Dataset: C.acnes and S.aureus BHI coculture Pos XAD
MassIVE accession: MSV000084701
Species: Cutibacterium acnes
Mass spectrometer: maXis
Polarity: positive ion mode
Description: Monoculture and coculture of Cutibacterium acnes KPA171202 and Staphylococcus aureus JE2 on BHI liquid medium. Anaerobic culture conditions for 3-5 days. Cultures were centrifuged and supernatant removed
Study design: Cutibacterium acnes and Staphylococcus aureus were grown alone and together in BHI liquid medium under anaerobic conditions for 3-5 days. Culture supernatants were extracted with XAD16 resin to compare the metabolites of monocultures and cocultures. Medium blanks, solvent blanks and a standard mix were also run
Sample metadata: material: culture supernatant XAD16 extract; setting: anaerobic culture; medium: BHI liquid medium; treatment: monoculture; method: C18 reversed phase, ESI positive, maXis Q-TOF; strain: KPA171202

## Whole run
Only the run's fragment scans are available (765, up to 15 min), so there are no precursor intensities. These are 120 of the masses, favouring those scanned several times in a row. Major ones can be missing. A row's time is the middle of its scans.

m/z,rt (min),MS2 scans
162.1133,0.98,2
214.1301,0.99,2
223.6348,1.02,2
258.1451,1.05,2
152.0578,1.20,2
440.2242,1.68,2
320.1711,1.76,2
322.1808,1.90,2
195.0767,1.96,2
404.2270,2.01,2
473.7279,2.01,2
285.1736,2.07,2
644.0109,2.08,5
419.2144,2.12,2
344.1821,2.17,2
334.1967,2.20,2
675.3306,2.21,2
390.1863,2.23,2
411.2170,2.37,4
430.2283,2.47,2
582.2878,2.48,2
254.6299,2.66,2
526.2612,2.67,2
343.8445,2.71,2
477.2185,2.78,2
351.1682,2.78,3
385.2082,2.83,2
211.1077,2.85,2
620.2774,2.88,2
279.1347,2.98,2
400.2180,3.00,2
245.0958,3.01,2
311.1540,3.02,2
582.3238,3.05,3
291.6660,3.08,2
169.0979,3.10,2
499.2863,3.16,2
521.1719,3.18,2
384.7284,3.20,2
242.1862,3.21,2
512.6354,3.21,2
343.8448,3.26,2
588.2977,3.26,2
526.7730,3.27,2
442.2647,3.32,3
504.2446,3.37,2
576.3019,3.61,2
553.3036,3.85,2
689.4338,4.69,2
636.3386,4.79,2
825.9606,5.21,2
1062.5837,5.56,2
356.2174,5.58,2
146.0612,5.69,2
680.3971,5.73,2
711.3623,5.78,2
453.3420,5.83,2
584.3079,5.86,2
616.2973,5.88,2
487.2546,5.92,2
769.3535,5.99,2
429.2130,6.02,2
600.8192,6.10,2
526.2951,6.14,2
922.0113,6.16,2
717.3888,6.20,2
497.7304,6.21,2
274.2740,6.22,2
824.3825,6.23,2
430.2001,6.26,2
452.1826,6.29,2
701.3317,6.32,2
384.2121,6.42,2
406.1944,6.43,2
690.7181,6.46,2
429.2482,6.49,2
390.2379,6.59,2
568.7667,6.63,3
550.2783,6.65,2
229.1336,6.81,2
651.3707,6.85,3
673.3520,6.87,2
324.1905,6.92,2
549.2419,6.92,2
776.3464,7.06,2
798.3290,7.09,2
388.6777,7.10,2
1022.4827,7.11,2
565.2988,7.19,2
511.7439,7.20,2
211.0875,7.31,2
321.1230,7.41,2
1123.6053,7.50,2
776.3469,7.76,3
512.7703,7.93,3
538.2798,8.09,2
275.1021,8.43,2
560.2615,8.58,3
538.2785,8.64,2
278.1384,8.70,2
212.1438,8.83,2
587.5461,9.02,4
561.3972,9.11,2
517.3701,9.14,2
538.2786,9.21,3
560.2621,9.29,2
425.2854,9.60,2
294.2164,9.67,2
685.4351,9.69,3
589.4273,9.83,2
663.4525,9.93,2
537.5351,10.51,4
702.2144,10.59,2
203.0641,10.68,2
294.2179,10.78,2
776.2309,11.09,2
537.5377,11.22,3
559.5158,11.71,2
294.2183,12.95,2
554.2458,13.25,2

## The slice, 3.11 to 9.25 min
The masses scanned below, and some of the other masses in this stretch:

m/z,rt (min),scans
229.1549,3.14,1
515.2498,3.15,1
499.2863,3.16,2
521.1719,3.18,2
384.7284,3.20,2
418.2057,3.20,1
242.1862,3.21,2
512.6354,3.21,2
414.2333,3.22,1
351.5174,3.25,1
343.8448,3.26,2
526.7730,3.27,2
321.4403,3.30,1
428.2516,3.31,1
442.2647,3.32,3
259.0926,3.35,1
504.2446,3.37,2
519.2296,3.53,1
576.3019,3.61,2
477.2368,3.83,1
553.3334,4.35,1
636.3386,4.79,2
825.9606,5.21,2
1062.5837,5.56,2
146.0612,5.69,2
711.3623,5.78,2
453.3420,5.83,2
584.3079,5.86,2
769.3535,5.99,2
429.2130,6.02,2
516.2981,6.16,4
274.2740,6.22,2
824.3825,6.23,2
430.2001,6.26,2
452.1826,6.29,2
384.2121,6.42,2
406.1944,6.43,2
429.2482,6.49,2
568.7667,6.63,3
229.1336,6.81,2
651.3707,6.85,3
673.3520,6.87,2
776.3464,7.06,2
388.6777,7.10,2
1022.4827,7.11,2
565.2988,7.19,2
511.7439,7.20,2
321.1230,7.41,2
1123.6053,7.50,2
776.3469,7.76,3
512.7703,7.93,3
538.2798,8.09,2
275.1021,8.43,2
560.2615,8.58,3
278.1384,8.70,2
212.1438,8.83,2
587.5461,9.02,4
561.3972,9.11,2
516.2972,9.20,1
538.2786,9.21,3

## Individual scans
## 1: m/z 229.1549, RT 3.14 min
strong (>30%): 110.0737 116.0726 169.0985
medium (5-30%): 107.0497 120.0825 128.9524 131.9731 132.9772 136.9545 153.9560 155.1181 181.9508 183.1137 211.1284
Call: Likely formula C11H20N2O3 ([M+H]+, ion C11H21N2O3+). This scan alone may not settle the call.
Peaks: 183.1137 C9H15N2O2+ (loss of C2H6O); 169.0985 C8H13N2O2+ (loss of C3H8O); 155.1181 C8H15N2O+ (loss of C3H6O2); 107.0497 C7H7O+

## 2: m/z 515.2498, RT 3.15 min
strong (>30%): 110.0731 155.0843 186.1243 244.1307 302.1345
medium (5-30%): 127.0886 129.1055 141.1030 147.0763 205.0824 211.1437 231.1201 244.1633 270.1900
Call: Low-mass fragments fit 147.0763 C5H11N2O3+. No formula scored well. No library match.

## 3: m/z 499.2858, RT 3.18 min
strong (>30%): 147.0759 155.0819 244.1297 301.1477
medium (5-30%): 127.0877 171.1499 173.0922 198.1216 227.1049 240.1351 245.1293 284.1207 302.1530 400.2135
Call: Likely formula C22H38N6O7 ([M+H]+, ion C22H39N6O7+). Likely class: Polypeptides.
Chance of each structure for C22H38N6O7 [M+H]+: CC(C)C(N)C(=O)NC(C(=O)NCC(=O)N1CCCC1C(=O)NC(CCC(N)=O)C(=O)O)C(C)C (in silico) 0.17; not listed 0.83
Peaks: 301.1477 C7H21N6O7+ (loss of C15H18); 284.1207 C7H18N5O7+; 245.1293 C14H17N2O2+; 244.1297 C10H18N3O4+; 240.1351 C11H18N3O3+; 173.0922 C7H13N2O3+; 171.1499 C9H19N2O+; 155.0819 C7H11N2O2+; 127.0877 C6H11N2O+

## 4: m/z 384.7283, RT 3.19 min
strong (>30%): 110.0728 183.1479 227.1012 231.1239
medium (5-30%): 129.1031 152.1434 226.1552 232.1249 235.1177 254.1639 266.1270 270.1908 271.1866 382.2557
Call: Low-mass fragments fit 152.1434 C10H18N+, 129.1031 C6H13N2O+. No formula scored well. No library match.

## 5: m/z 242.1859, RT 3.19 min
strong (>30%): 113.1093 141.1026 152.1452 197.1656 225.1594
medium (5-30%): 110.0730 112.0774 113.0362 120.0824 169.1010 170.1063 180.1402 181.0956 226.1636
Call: Tentative composition C12H24N3O2+. This spectrum alone may not be enough to confirm it.
Chance of each structure for C12H23N3O2 [M+H]+: 3-(4-aminobutyl)-6-(2-methylpropyl)piperazine-2,5-dione, CC(C)CC1NC(=O)C(CCCCN)NC1=O 0.14; not listed 0.86
Peaks: 225.1594 C12H21N2O2+ (loss of NH3); 197.1656 C11H21N2O+ (loss of CH3NO); 180.1402 C11H18NO+ (loss of CH6N2O); 141.1026 C7H13N2O+ (loss of C5H11NO)

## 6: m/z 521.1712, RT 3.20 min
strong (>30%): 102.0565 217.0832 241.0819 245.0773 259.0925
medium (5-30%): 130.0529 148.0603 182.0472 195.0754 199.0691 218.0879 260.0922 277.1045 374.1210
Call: Likely formula C19H28N4O13 ([M+H]+, ion C19H29N4O13+).
Chance of each structure for C19H28N4O13 [M+H]+: NC(CC(=O)O)C(=O)NC(CCC(=O)O)C(=O)NC(CCC(=O)O)C(=O)NC(CCC(=O)O)C(=O)O (in silico) 0.09; NC(CC(=O)O)C(=O)NC(CCC(=O)O)C(=O)NC(CCC(=O)NC(CCC(=O)O)C(=O)O)C(=O)O (in silico) 0.03; not listed 0.88
Peaks: 374.1210 C14H20N3O9+ (loss of C5H9NO4); 277.1045 C10H17N2O7+; 260.0922 C14H14NO4+; 259.0925 C10H15N2O6+; 245.0773 C9H13N2O6+; 241.0819 C10H13N2O5+; 217.0832 C8H13N2O5+; 182.0472 C11H6N2O+•; 148.0603 C5H10NO4+; 130.0529 C8H6N2+•

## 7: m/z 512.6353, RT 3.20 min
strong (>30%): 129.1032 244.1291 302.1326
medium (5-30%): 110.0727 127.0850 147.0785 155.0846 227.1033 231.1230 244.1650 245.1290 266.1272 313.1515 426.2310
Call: Low-mass fragments fit 129.1032 C6H13N2O+. No formula scored well. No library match.

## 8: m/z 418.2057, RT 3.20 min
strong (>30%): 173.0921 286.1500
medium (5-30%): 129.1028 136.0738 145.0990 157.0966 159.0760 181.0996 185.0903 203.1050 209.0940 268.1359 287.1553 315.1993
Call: No formula scored well. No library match.

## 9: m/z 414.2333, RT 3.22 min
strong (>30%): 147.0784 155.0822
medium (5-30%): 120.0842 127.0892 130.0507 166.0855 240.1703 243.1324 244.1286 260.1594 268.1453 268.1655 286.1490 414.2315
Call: Tentatively CC(C)CC(NC(=O)CNC(=O)C1CCCN1)C(=O)NC(CCC(N)=O)C(=O)O or a related isomer (C18H31N5O6, [M+H]+). Likely class: Polypeptides.
Chance of each structure for C18H31N5O6 [M+H]+: CC(C)CC(NC(=O)CNC(=O)C1CCCN1)C(=O)NC(CCC(N)=O)C(=O)O 0.19; CCC(C)C(NC(=O)CNC(=O)C1CCCN1)C(=O)NC(CCC(N)=O)C(=O)O (in silico) 0.05; not listed 0.76
Peaks: 268.1655 C13H22N3O3+ (loss of C5H10N2O3); 268.1453 C16H18N3O+; 243.1324 C6H19N4O6+ (loss of C12H13N); 240.1703 C12H22N3O2+ (loss of C6H10N2O4); 155.0822 C7H11N2O2+; 130.0507 C5H8NO3+

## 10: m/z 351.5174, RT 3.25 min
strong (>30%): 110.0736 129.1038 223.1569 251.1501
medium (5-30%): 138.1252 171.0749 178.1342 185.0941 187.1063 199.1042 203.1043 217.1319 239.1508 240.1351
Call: Low-mass fragments fit 129.1038 C6H13N2O+. No formula scored well. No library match.

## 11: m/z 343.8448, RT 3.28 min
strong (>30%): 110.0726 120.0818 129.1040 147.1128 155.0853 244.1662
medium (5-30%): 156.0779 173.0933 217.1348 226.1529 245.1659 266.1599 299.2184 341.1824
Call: Low-mass fragments fit 120.0818 C8H10N+. No formula scored well. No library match.

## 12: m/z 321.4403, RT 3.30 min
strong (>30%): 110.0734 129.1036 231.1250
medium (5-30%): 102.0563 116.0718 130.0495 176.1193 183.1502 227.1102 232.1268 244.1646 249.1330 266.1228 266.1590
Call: Low-mass fragments fit 116.0718 C5H10NO2+, 102.0563 C4H8NO2+. No formula scored well. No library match.

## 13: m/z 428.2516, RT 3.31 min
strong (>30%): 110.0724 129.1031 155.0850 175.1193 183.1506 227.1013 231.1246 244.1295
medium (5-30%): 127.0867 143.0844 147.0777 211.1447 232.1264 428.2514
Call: Low-mass fragments fit 129.1031 C6H13N2O+. No formula scored well. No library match.

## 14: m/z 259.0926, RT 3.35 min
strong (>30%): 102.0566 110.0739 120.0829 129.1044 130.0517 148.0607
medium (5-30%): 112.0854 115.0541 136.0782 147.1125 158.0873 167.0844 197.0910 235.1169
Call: Composition C10H15N2O6+; not identified further. This scan alone may not settle the call.

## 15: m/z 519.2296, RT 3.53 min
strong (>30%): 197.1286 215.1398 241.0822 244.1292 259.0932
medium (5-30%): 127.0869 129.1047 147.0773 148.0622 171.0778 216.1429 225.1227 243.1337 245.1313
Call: Likely formula C21H34N4O11 ([M+H]+, ion C21H35N4O11+). Likely class: Polypeptides.
Chance of each structure for C21H34N4O11 [M+H]+: CC(C)CC(NC(=O)C(N)CCC(=O)O)C(=O)NC(CCC(=O)O)C(=O)NC(CCC(=O)O)C(=O)O (in silico) 0.10; CCC(C)C(NC(=O)C(N)CCC(=O)O)C(=O)NC(CCC(=O)O)C(=O)NC(CCC(=O)O)C(=O)O (in silico) 0.03; not listed 0.87
Peaks: 259.0932 C10H15N2O6+; 244.1292 C10H18N3O4+; 243.1337 C11H19N2O4+; 241.0822 C10H13N2O5+; 215.1398 C10H19N2O3+; 197.1286 C10H17N2O2+; 171.0778 C7H11N2O3+; 147.0773 C5H11N2O3+; 127.0869 C6H11N2O+

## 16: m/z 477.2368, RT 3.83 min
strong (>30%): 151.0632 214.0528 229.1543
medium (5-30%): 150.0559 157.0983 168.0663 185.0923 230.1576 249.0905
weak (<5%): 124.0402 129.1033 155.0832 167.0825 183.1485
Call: Likely formula C20H36N4O7S ([M+H]+, ion C20H37N4O7S+). Likely class: Polypeptides.
Chance of each structure for C20H36N4O7S [M+H]+: CCC(C)C(NC(=O)C1CCCN1C(=O)C(CCS(C)=O)NC(=O)C(N)C(C)O)C(=O)O (in silico) 0.08; CC(C)CC(NC(=O)C1CCCN1C(=O)C(CCS(C)=O)NC(=O)C(N)C(C)O)C(=O)O (in silico) 0.03; not listed 0.89
Peaks: 249.0905 C9H17N2O4S+; 229.1543 C11H21N2O3+; 185.0923 C8H13N2O3+; 168.0663 C8H10NO3+; 157.0983 C7H13N2O2+; 155.0832 C7H11N2O2+; 150.0559 C8H8NO2+; 129.1033 C6H13N2O+; 124.0402 C6H6NO2+

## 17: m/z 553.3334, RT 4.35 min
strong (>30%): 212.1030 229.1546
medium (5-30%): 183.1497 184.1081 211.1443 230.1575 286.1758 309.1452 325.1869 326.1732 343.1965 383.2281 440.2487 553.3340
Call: Likely formula C26H44N6O7 ([M+H]+, ion C26H45N6O7+).
Peaks: 553.3340 C26H45N6O7+ precursor; 383.2281 C13H31N6O7+ (loss of C13H14); 343.1965 C10H27N6O7+; 326.1732 C15H24N3O5+; 325.1869 C15H25N4O4+; 309.1452 C15H21N2O5+; 212.1030 C9H14N3O3+; 211.1443 C11H19N2O2+; 184.1081 C8H14N3O2+; 183.1497 C10H19N2O+

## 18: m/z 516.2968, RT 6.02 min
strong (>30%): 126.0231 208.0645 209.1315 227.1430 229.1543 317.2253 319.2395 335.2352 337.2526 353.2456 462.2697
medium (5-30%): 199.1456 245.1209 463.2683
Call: [M+H]+ of C26H45NO7S: Taurocholic acid, CC(CCC(=O)NCCS(=O)(=O)O)C1CCC2C3C(O)CC4CC(O)CCC4(C)C3CC(O)C12C, or an isomer much like it. Likely class: Steroids and steroid derivatives.
Chance of each structure for C26H45NO7S [M+H]+: Taurocholic acid, CC(CCC(=O)NCCS(=O)(=O)O)C1CCC2C3C(O)CC4CC(O)CCC4(C)C3CC(O)C12C 0.46; CC(CCC(=O)NCCS(=O)(=O)O)C1CCC2C3(O)CCC4CC(O)CCC4(C)C3CC(O)C12C 0.12; not listed 0.42
Peaks: 462.2697 C26H40NO4S+ (loss of 3 H2O); 337.2526 C24H33O+; 245.1209 C12H21O3S+; 227.1430 C16H19O+; 208.0645 C7H14NO4S+; 126.0231 C2H8NO3S+

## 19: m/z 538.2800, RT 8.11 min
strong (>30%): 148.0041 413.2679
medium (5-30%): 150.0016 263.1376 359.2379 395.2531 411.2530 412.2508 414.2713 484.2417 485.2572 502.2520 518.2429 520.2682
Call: [M+Na]+ of C26H45NO7S. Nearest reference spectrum Taurocholic acid, CC(CCC(=O)NCCS(=O)(=O)O)C1CCC2C3C(O)CC4CC(O)CCC4(C)C3CC(O)C12C; the fit is partial, so an isomer is as likely. Compound class: Lipids and lipid-like molecules / Steroids and steroid derivatives.
Peaks: 413.2679 C24H38NaO4+ (loss of C2H7NO3S); 395.2531 C22H37NO3S+•

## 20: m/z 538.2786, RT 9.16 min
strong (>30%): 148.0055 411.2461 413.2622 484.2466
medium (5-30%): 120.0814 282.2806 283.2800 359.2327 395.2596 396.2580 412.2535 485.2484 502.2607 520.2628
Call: [M+Na]+ of C26H45NO7S: Taurocholic acid, CC(CCC(=O)NCCS(=O)(=O)O)C1CCC2C3C(O)CC4CC(O)CCC4(C)C3CC(O)C12C, or an isomer much like it. Likely class: Steroids and steroid derivatives.
Chance of each structure for C26H45NO7S [M+Na]+: Taurocholic acid, CC(CCC(=O)NCCS(=O)(=O)O)C1CCC2C3C(O)CC4CC(O)CCC4(C)C3CC(O)C12C 0.46; CC(CCC(=O)NCCS(=O)(=O)O)C1CCC2C3C(O)CC4CC(O)CCC4(C)C3(O)CCC12C 0.06; CC(CCC(=O)NCCS(=O)(=O)O)C1CCC2C3CC(O)C4CC(O)CCC4(C)C3CC(O)C12C 0.06; CC(CCC(=O)NCCS(=O)(=O)O)C1CCC2C3C(O)CC4CC(O)CCC4(C)C3C(O)CC12C 0.05; CC(CCC(=O)NCCS(=O)(=O)O)C1CCC2C3(O)CCC4CC(O)CCC4(C)C3CC(O)C12C 0.04; not listed 0.33
Peaks: 413.2622 C22H39NO4S+•; 411.2461 C22H37NO4S+•; 282.2806 C18H36NO+; 148.0055 C2H7NNaO3S+; 120.0814 C8H10N+

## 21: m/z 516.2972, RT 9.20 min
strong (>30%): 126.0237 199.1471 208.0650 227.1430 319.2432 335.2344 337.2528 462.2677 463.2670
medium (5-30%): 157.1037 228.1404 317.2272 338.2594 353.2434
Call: [M+H]+ of C26H45NO7S: Taurocholic acid, CC(CCC(=O)NCCS(=O)(=O)O)C1CCC2C3C(O)CC4CC(O)CCC4(C)C3CC(O)C12C, or an isomer much like it. Likely class: Steroids and steroid derivatives.
Chance of each structure for C26H45NO7S [M+H]+: Taurocholic acid, CC(CCC(=O)NCCS(=O)(=O)O)C1CCC2C3C(O)CC4CC(O)CCC4(C)C3CC(O)C12C 0.17; CC(CCC(=O)NCCS(=O)(=O)O)C1CCC2C3(O)CCC4CC(O)CCC4(C)C3CC(O)C12C 0.09; CC(CCC(=O)NCCS(=O)(=O)O)C1CCC2(O)C3C(O)CC4CC(O)CCC4(C)C3CCC12C 0.05; CC1CC(O)CC2CC(O)C3C(CC(O)C4(C)C(C(C)CCC(=O)NCCS(=O)(=O)O)CCC34)C12 0.04; not listed 0.65
Peaks: 462.2677 C26H40NO4S+ (loss of 3 H2O); 337.2528 C24H33O+; 319.2432 C24H31+; 317.2272 C24H29+; 228.1404 C15H18NO+; 227.1430 C16H19O+; 208.0650 C7H14NO4S+

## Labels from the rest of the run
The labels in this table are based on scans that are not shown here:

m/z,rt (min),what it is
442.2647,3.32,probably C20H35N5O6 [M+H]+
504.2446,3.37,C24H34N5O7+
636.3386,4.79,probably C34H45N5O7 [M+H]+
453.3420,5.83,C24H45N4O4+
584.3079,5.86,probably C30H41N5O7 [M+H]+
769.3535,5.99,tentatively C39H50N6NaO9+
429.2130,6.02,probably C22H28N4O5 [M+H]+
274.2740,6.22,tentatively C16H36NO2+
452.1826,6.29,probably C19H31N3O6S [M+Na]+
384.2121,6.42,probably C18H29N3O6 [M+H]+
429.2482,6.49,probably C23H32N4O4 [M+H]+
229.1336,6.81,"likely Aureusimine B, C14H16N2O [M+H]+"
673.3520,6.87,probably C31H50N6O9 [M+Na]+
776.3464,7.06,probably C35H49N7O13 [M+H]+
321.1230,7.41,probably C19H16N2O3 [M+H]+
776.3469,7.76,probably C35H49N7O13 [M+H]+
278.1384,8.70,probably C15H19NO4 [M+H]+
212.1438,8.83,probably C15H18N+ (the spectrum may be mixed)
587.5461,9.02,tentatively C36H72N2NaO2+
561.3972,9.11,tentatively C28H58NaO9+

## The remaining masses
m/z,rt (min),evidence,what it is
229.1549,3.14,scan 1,probably C11H20N2O3 [M+H]+
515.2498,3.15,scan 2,unknown
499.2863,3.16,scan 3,probably C22H38N6O7 [M+H]+
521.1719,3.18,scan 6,probably C19H28N4O13 [M+H]+
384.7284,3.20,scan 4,unknown
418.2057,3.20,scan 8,unknown
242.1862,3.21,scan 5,tentatively C12H24N3O2+
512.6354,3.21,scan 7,unknown
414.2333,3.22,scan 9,"tentatively CC(C)CC(NC(=O)CNC(=O)C1CCCN1)C(=O)NC(CCC(N)=O)C(=O)O or an isomer, C18H31N5O6 [M+H]+"
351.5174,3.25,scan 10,unknown
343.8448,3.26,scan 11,unknown
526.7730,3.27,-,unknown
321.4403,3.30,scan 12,unknown
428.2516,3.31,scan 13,unknown
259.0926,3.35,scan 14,probably C10H15N2O6+
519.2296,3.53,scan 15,probably C21H34N4O11 [M+H]+
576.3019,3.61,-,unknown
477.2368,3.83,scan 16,probably C20H36N4O7S [M+H]+
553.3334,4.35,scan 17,probably C26H44N6O7 [M+H]+
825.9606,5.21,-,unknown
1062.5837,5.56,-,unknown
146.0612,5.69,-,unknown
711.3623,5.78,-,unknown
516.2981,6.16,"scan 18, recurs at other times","Taurocholic acid or an isomer, C26H45NO7S [M+H]+ (perhaps background, or a peak's tail)"
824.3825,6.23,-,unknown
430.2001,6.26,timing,probably [M+H]+ of the molecule that gives 452.1826 (C19H31N3O6S)
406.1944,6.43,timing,probably [M+Na]+ of the molecule that gives 384.2121 (C18H29N3O6)
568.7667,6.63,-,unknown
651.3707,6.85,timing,probably [M+H]+ of the molecule that gives 673.3520 (C31H50N6O9)
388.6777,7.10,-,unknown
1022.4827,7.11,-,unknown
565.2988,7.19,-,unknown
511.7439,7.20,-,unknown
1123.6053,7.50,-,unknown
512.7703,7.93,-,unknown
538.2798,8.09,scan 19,"tentatively Taurocholic acid or an isomer, C26H45NO7S [M+Na]+"
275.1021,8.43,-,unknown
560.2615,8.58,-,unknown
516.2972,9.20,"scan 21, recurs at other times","Taurocholic acid or an isomer, C26H45NO7S [M+H]+ (perhaps background, or a peak's tail)"
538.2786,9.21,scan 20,"Taurocholic acid or an isomer, C26H45NO7S [M+Na]+"

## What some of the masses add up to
- At 6.29 min, 2 masses probably come from one molecule, C19H31N3O6S: 452.1826 [M+Na]+ and 430.2001 [M+H]+.
- At 6.42 min, 2 masses probably come from one molecule, C18H29N3O6: 384.2121 [M+H]+ and 406.1944 [M+Na]+.
- At 6.87 min, 2 masses probably come from one molecule, C31H50N6O9: 673.3520 [M+Na]+ and 651.3707 [M+H]+.